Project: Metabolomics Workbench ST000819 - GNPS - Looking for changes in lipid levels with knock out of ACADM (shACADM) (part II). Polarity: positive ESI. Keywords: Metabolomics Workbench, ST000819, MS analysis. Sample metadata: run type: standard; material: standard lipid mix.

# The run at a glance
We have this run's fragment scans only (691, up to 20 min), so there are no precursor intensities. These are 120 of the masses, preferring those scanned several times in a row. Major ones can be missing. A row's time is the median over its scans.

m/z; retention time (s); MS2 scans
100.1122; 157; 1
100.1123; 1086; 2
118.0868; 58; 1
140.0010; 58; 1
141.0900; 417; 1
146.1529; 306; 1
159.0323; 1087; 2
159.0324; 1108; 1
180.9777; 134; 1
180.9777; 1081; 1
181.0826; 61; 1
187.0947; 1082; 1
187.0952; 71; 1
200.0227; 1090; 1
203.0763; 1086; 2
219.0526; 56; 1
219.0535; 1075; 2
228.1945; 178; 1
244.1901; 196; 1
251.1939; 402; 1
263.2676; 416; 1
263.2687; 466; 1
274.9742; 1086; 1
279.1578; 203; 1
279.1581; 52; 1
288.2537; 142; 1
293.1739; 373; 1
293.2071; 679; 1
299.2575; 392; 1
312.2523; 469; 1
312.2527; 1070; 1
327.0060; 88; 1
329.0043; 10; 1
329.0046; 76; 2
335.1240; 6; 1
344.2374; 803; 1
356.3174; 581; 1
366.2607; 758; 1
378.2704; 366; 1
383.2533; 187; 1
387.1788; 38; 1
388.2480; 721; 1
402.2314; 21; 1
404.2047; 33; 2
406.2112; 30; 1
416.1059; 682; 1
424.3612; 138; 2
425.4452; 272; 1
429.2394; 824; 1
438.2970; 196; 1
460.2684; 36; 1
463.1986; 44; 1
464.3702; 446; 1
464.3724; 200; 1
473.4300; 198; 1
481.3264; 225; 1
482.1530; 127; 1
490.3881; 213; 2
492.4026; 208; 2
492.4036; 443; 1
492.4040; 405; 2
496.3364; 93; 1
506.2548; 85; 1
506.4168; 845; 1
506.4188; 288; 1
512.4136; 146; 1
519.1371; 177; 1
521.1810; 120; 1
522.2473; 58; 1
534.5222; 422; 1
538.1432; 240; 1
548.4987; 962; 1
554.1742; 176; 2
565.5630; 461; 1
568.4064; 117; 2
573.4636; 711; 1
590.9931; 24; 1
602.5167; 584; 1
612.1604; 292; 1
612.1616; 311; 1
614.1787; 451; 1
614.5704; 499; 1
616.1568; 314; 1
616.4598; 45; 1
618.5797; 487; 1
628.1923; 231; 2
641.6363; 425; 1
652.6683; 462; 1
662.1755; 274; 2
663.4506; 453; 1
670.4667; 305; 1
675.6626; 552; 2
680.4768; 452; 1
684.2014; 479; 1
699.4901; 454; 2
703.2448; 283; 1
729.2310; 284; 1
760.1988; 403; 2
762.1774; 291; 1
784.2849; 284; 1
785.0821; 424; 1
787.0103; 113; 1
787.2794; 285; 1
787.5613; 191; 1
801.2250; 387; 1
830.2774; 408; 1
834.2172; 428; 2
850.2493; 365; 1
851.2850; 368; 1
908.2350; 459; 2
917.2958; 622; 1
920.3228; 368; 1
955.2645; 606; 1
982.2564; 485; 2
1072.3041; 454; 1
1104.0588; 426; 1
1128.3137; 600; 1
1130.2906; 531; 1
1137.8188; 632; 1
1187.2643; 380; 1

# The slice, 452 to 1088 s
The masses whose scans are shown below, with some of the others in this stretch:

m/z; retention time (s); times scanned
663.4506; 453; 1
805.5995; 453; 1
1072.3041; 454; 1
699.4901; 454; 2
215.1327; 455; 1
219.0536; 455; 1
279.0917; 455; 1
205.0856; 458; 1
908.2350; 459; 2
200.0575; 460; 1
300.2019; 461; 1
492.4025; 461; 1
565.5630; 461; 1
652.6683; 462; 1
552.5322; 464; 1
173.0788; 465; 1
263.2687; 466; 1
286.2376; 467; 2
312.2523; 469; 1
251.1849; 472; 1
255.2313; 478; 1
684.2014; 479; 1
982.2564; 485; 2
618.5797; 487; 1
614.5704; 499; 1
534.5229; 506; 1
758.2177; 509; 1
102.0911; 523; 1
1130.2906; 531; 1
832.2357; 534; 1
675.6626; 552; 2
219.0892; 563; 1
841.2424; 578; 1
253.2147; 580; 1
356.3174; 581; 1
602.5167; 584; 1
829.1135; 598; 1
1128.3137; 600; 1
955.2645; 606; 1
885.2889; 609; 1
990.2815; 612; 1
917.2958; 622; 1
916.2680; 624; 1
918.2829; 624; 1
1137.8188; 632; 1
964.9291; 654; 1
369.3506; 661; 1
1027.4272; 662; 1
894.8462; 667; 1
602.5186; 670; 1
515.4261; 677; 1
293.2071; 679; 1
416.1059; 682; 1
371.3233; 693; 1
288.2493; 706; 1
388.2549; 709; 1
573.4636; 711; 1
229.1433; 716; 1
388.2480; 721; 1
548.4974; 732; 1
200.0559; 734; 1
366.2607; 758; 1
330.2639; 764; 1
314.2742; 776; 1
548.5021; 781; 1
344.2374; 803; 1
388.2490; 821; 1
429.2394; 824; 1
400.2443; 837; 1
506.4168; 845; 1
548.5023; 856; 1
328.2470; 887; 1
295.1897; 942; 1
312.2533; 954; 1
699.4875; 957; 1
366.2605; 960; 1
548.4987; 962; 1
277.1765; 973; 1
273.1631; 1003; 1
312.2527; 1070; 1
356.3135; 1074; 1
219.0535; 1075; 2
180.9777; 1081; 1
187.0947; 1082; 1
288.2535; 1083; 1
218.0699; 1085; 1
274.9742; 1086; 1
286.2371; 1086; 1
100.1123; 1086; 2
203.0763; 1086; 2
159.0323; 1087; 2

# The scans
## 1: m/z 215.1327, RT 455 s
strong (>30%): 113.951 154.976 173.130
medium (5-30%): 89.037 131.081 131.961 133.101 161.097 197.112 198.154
No confident formula. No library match.

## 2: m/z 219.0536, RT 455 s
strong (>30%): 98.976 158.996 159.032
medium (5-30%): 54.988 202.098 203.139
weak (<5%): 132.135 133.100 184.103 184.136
Likely metal adduct ion. (p = 0.60)

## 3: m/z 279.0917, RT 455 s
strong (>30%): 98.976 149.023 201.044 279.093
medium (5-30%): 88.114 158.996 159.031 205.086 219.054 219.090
Ion formula C18H16OP+; adduct and structure open. Much of the strong signal is not assigned to this ion.

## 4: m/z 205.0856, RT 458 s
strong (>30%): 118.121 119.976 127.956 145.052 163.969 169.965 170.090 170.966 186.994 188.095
No confident formula. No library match.

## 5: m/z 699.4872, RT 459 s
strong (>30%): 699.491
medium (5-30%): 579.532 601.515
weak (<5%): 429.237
C37H73NaO8P+; most likely C37H73O8P as [M+Na]+. No structure assigned. (p = 0.80). Likely class: Glycerophospholipids.
Assigned peaks: 579.532 C35H72NaO4+ (loss of C2HO4P); 601.515 C37H70NaO4+ (loss of H3PO4); 699.491 C37H73NaO8P+ precursor

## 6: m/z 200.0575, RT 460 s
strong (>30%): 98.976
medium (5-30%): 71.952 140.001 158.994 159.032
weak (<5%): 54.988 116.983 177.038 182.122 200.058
Likely calcium adduct ion: CaC7H14NO3+. (p = 0.58)

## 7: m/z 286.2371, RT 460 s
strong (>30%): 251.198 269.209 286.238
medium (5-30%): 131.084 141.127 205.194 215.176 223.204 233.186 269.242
Ion formula probably C16H32NO3+. This ion alone may not settle the call. (p = 0.54).
Assigned peaks: 141.127 C9H17O+ (loss of C7H15NO2); 205.194 C15H25+; 223.204 C15H27O+ (loss of CH5NO2); 269.209 C16H29O3+ (loss of NH3); 286.238 C16H32NO3+ precursor

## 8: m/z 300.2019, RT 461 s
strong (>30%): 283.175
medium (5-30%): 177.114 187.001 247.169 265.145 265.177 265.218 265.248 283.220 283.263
[M+NH4]+ of C12H26O7; a weak lead is Hexaethylene glycol, OCCOCCOCCOCCOCCOCCO or something close to it. (p = 0.69). Likely class: Organooxygen compounds.
Structure candidates for C12H26O7 [M+NH4]+, most likely first: Hexaethylene glycol, OCCOCCOCCOCCOCCOCCO 35%; other 65%
Assigned peaks: 283.175 C12H27O7+ (loss of NH3)

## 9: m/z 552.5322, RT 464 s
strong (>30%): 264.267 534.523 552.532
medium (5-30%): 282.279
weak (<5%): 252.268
ceramide; Cer 18:1;O2/17:0; C35H69NO3; [M+H]+.
Assigned peaks: 264.267 C18H34N+; 282.279 C18H36NO+; 534.523 C35H68NO2+ (loss of H2O); 552.532 C35H70NO3+ precursor

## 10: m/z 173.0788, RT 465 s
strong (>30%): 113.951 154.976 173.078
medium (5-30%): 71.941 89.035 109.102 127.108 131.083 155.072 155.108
Ion formula probably C6H14NaO4+. The call may need more than this one scan.

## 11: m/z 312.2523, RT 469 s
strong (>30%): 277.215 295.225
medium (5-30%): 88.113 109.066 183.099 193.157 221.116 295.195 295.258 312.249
Mass differences fit NH3 to 295.225, H2O + NH3 to 277.215. Tentative formulas, best first: C18H34NO3+ 0.83. Top candidate: [M+H]+ of C18H33NO3. Under C18H34NO3+: fragment formulas: 295.225 C18H31O3+, 277.215 C18H29O2+, 193.157 C13H21O+. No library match.

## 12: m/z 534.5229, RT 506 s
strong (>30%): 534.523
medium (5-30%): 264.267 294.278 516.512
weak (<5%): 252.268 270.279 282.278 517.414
Lipid: Cer 18:1;O2/17:0 (C35H69NO3, [M+H-H2O]+).
Assigned peaks: 252.268 C17H34N+; 264.267 C18H34N+; 282.278 C18H36NO+; 294.278 C19H36NO+; 516.512 C35H66NO+ (loss of H2O); 534.523 C35H68NO2+ precursor

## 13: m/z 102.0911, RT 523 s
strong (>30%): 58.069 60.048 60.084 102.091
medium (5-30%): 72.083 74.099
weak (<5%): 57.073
Ion formula probably C5H12NO+.

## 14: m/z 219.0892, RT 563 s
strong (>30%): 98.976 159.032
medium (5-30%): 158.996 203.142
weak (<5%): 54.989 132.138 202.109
Likely metal adduct ion. (p = 0.71)

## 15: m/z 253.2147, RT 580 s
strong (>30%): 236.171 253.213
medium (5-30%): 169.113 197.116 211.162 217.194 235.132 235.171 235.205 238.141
Mass differences fit H2O to 235.205, 2 H2O to 217.194. No confident formula. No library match.

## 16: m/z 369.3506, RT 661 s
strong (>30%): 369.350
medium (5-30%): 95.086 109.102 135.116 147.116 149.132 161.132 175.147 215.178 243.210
Ion formula C27H45+; adduct and structure open. (p = 1.00). Likely class: Steroids and steroid derivatives.
Assigned peaks: 109.102 C8H13+; 135.116 C10H15+; 147.116 C11H15+; 149.132 C11H17+; 161.132 C12H17+; 175.147 C13H19+ (loss of C14H26); 215.178 C16H23+ (loss of C11H22); 243.210 C18H27+ (loss of C9H18); 369.350 C27H45+ precursor

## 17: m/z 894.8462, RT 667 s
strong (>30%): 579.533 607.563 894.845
C56H112NO6+; most likely C56H108O6 as [M+NH4]+. No structure assigned. (p = 1.00). Likely class: Glycerolipids.
Assigned peaks: 579.533 C37H71O4+; 607.563 C39H75O4+; 894.845 C56H112NO6+ precursor

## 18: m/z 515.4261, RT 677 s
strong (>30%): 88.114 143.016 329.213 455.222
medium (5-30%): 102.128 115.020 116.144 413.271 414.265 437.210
Low-mass fragments fit 116.144 C7H18N+, 102.128 C6H16N+. No confident formula. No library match.

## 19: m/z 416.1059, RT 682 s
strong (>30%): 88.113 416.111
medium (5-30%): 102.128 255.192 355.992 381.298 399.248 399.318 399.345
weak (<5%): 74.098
Low-mass fragments fit 102.128 C6H16N+, 88.113 C5H14N+. No confident formula. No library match.

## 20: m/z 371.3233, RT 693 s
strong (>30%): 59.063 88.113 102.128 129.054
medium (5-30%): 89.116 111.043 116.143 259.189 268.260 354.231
Low-mass fragments fit 116.143 C7H18N+, 102.128 C6H16N+. No confident formula. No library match.

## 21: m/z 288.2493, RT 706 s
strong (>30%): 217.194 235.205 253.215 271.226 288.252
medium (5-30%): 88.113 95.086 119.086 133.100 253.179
Low-mass fragments fit 88.113 C5H14N+. No confident formula. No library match.

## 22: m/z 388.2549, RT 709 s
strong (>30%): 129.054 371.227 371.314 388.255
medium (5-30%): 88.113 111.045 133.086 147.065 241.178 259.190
[M+NH4]+ of C16H34O9; probably Octaethylene glycol, OCCOCCOCCOCCOCCOCCOCCOCCO or a near isomer. (p = 0.73).
Structure candidates for C16H34O9 [M+NH4]+, most likely first: Octaethylene glycol, OCCOCCOCCOCCOCCOCCOCCOCCO 37%; other 63%
Assigned peaks: 111.045 C6H7O2+; 129.054 C6H9O3+; 133.086 C6H13O3+; 147.065 C6H11O4+; 241.178 C14H25O3+; 259.190 C14H27O4+; 371.227 C16H35O9+ (loss of NH3); 388.255 C16H38NO9+ precursor

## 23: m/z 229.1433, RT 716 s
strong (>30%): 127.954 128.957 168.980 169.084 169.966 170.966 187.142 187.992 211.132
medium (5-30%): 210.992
Mass differences fit H2O to 211.132. No confident formula. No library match.

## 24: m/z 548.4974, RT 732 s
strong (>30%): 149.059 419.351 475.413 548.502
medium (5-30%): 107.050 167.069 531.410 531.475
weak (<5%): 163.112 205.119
[M+NH4]+ of C35H62O3; probably Irganox 1076, CCCCCCCCCCCCCCCCCCOC(=O)CCc1cc(C(C)(C)C)c(O)c(C(C)(C)C)c1 or a near isomer. (p = 0.87). Likely class: Fatty Acyls.
Structure candidates for C35H62O3 [M+NH4]+, most likely first: Irganox 1076, CCCCCCCCCCCCCCCCCCOC(=O)CCc1cc(C(C)(C)C)c(O)c(C(C)(C)C)c1 39%; octadecyl 3-(2,3-ditert-butyl-4-hydroxyphenyl)propanoate, CCCCCCCCCCCCCCCCCCOC(=O)CCc1ccc(O)c(C(C)(C)C)c1C(C)(C)C 3%; other 58%
Assigned peaks: 149.059 C9H9O2+; 163.112 C11H15O+; 167.069 C9H11O3+; 419.351 C27H47O3+ (loss of C8H19N); 475.413 C31H55O3+ (loss of C4H11N); 531.475 C35H63O3+ (loss of NH3); 548.502 C35H66NO3+ precursor

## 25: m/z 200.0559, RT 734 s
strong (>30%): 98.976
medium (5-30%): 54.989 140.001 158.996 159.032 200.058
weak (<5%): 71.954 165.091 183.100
Likely calcium adduct ion: CaC5H15NO3Na+. (p = 0.61)

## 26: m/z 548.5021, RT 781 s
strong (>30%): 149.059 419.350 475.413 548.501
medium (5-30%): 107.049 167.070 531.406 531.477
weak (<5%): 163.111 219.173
Ion formula C35H66NO3+; adduct and structure open. (p = 1.00). Likely class: Fatty Acyls.
Assigned peaks: 107.049 C7H7O+; 149.059 C9H9O2+; 163.111 C11H15O+; 167.070 C9H11O3+; 419.350 C27H47O3+ (loss of C8H19N); 475.413 C31H55O3+ (loss of C4H11N); 531.477 C35H63O3+ (loss of NH3); 548.501 C35H66NO3+ precursor

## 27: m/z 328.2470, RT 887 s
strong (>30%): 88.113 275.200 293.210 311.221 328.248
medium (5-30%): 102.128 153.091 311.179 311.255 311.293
Ion formula probably C18H34NO4+. (p = 0.79).
Assigned peaks: 153.091 C9H13O2+ (loss of C9H21NO2); 275.200 C18H27O2+ (loss of 2 H2O + NH3); 293.210 C18H29O3+ (loss of H2O + NH3); 311.221 C18H31O4+ (loss of NH3); 328.248 C18H34NO4+ precursor

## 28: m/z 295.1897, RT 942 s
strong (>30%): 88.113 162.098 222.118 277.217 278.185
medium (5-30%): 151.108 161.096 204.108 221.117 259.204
Ion formula probably C17H27O4+.

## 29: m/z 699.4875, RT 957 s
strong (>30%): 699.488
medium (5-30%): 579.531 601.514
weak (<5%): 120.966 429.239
C37H73NaO8P+; most likely C37H73O8P as [M+Na]+. No structure assigned. (p = 0.99). Likely class: Glycerophospholipids.
Assigned peaks: 579.531 C35H72NaO4+ (loss of C2HO4P); 601.514 C37H70NaO4+ (loss of H3PO4); 699.488 C37H73NaO8P+ precursor

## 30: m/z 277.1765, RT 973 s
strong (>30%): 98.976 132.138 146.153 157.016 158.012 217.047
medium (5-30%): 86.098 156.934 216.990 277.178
Low-mass fragments fit 146.153 C8H20NO+, 132.138 C7H18NO+. No confident formula. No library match.

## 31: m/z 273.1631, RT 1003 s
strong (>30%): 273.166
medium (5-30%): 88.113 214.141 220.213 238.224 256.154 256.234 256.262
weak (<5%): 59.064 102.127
Low-mass fragments fit 102.127 C6H16N+, 88.113 C5H14N+. No confident formula. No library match.

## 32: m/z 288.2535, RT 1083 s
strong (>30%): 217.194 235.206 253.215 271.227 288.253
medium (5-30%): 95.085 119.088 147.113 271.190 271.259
Ion formula C16H34NO3+; adduct and structure open. (p = 1.00).
Assigned peaks: 95.085 C7H11+; 217.194 C16H25+; 235.206 C16H27O+ (loss of 2 H2O + NH3); 253.215 C16H29O2+ (loss of H2O + NH3); 271.227 C16H31O3+ (loss of NH3); 288.253 C16H34NO3+ precursor

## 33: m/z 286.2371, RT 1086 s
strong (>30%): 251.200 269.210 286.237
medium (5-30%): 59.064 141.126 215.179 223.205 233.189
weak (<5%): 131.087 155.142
Ion formula probably C16H32NO3+. (p = 0.80).
Assigned peaks: 141.126 C9H17O+ (loss of C7H15NO2); 155.142 C10H19O+ (loss of C6H13NO2); 215.179 C16H23+; 223.205 C15H27O+ (loss of CH5NO2); 233.189 C16H25O+ (loss of 2 H2O + NH3); 251.200 C16H27O2+ (loss of H2O + NH3); 269.210 C16H29O3+ (loss of NH3); 286.237 C16H32NO3+ precursor

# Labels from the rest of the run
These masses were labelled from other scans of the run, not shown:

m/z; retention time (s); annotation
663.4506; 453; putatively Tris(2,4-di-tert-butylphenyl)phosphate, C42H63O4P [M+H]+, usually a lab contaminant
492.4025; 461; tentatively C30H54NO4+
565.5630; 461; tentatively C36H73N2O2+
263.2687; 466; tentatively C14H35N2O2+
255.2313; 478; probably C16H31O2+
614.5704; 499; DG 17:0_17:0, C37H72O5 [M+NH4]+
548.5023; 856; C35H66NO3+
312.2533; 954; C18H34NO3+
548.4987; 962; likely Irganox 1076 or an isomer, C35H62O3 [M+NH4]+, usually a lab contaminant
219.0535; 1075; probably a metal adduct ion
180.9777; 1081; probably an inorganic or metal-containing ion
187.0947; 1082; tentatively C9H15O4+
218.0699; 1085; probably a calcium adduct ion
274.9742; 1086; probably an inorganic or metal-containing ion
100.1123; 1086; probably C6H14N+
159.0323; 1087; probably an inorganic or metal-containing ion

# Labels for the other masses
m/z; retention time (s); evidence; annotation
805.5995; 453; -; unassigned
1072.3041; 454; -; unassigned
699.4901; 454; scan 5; probably C37H73O8P [M+Na]+
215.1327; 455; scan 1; unassigned
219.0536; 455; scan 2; probably a metal adduct ion
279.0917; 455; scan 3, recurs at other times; probably C18H16OP+ (the spectrum may be mixed) (perhaps background, or a peak's tail)
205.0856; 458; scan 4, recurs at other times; unassigned (perhaps background, or a peak's tail)
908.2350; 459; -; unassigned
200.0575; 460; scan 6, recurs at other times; probably a calcium adduct ion (perhaps background, or a peak's tail)
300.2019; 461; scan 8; tentatively Hexaethylene glycol or an isomer, C12H26O7 [M+NH4]+, usually a lab contaminant
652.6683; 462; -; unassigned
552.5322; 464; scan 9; Cer 18:1;O2/17:0, C35H69NO3 [M+H]+
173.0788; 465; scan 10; tentatively C6H14NaO4+
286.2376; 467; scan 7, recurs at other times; tentatively C16H32NO3+ (perhaps background, or a peak's tail)
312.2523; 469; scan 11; unassigned
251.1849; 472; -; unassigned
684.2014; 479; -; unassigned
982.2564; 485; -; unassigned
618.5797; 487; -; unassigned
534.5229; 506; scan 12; Cer 18:1;O2/17:0, C35H69NO3 [M+H-H2O]+
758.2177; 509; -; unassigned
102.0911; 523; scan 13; tentatively C5H12NO+
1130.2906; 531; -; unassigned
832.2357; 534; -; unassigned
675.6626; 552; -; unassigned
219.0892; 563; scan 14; probably a metal adduct ion
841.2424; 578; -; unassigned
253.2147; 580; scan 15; unassigned
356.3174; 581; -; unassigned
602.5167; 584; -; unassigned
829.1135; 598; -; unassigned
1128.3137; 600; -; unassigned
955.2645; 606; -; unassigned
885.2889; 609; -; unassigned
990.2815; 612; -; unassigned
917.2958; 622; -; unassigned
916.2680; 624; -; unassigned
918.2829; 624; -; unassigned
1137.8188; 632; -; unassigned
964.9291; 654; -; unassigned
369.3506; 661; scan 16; C27H45+
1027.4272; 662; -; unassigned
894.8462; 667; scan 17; probably C56H108O6 [M+NH4]+
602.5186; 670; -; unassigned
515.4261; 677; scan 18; unassigned
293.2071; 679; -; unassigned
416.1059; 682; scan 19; unassigned
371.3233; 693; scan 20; unassigned
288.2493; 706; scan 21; unassigned
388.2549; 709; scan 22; likely Octaethylene glycol or an isomer, C16H34O9 [M+NH4]+, usually a lab contaminant
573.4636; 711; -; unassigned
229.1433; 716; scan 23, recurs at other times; unassigned (perhaps background, or a peak's tail)
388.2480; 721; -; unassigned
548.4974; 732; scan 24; likely Irganox 1076 or an isomer, C35H62O3 [M+NH4]+, usually a lab contaminant
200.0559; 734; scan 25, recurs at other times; probably a calcium adduct ion (perhaps background, or a peak's tail)
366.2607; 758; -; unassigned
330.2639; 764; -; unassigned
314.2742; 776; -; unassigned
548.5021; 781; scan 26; C35H66NO3+
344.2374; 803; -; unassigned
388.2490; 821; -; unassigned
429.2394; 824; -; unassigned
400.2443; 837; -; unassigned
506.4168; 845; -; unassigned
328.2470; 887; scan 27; tentatively C18H34NO4+
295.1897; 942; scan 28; tentatively C17H27O4+
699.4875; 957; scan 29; probably C37H73O8P [M+Na]+
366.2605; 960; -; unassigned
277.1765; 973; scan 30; unassigned
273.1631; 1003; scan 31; unassigned
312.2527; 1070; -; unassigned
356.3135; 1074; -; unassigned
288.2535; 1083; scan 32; C16H34NO3+
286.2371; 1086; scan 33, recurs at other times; tentatively C16H32NO3+ (perhaps background, or a peak's tail)
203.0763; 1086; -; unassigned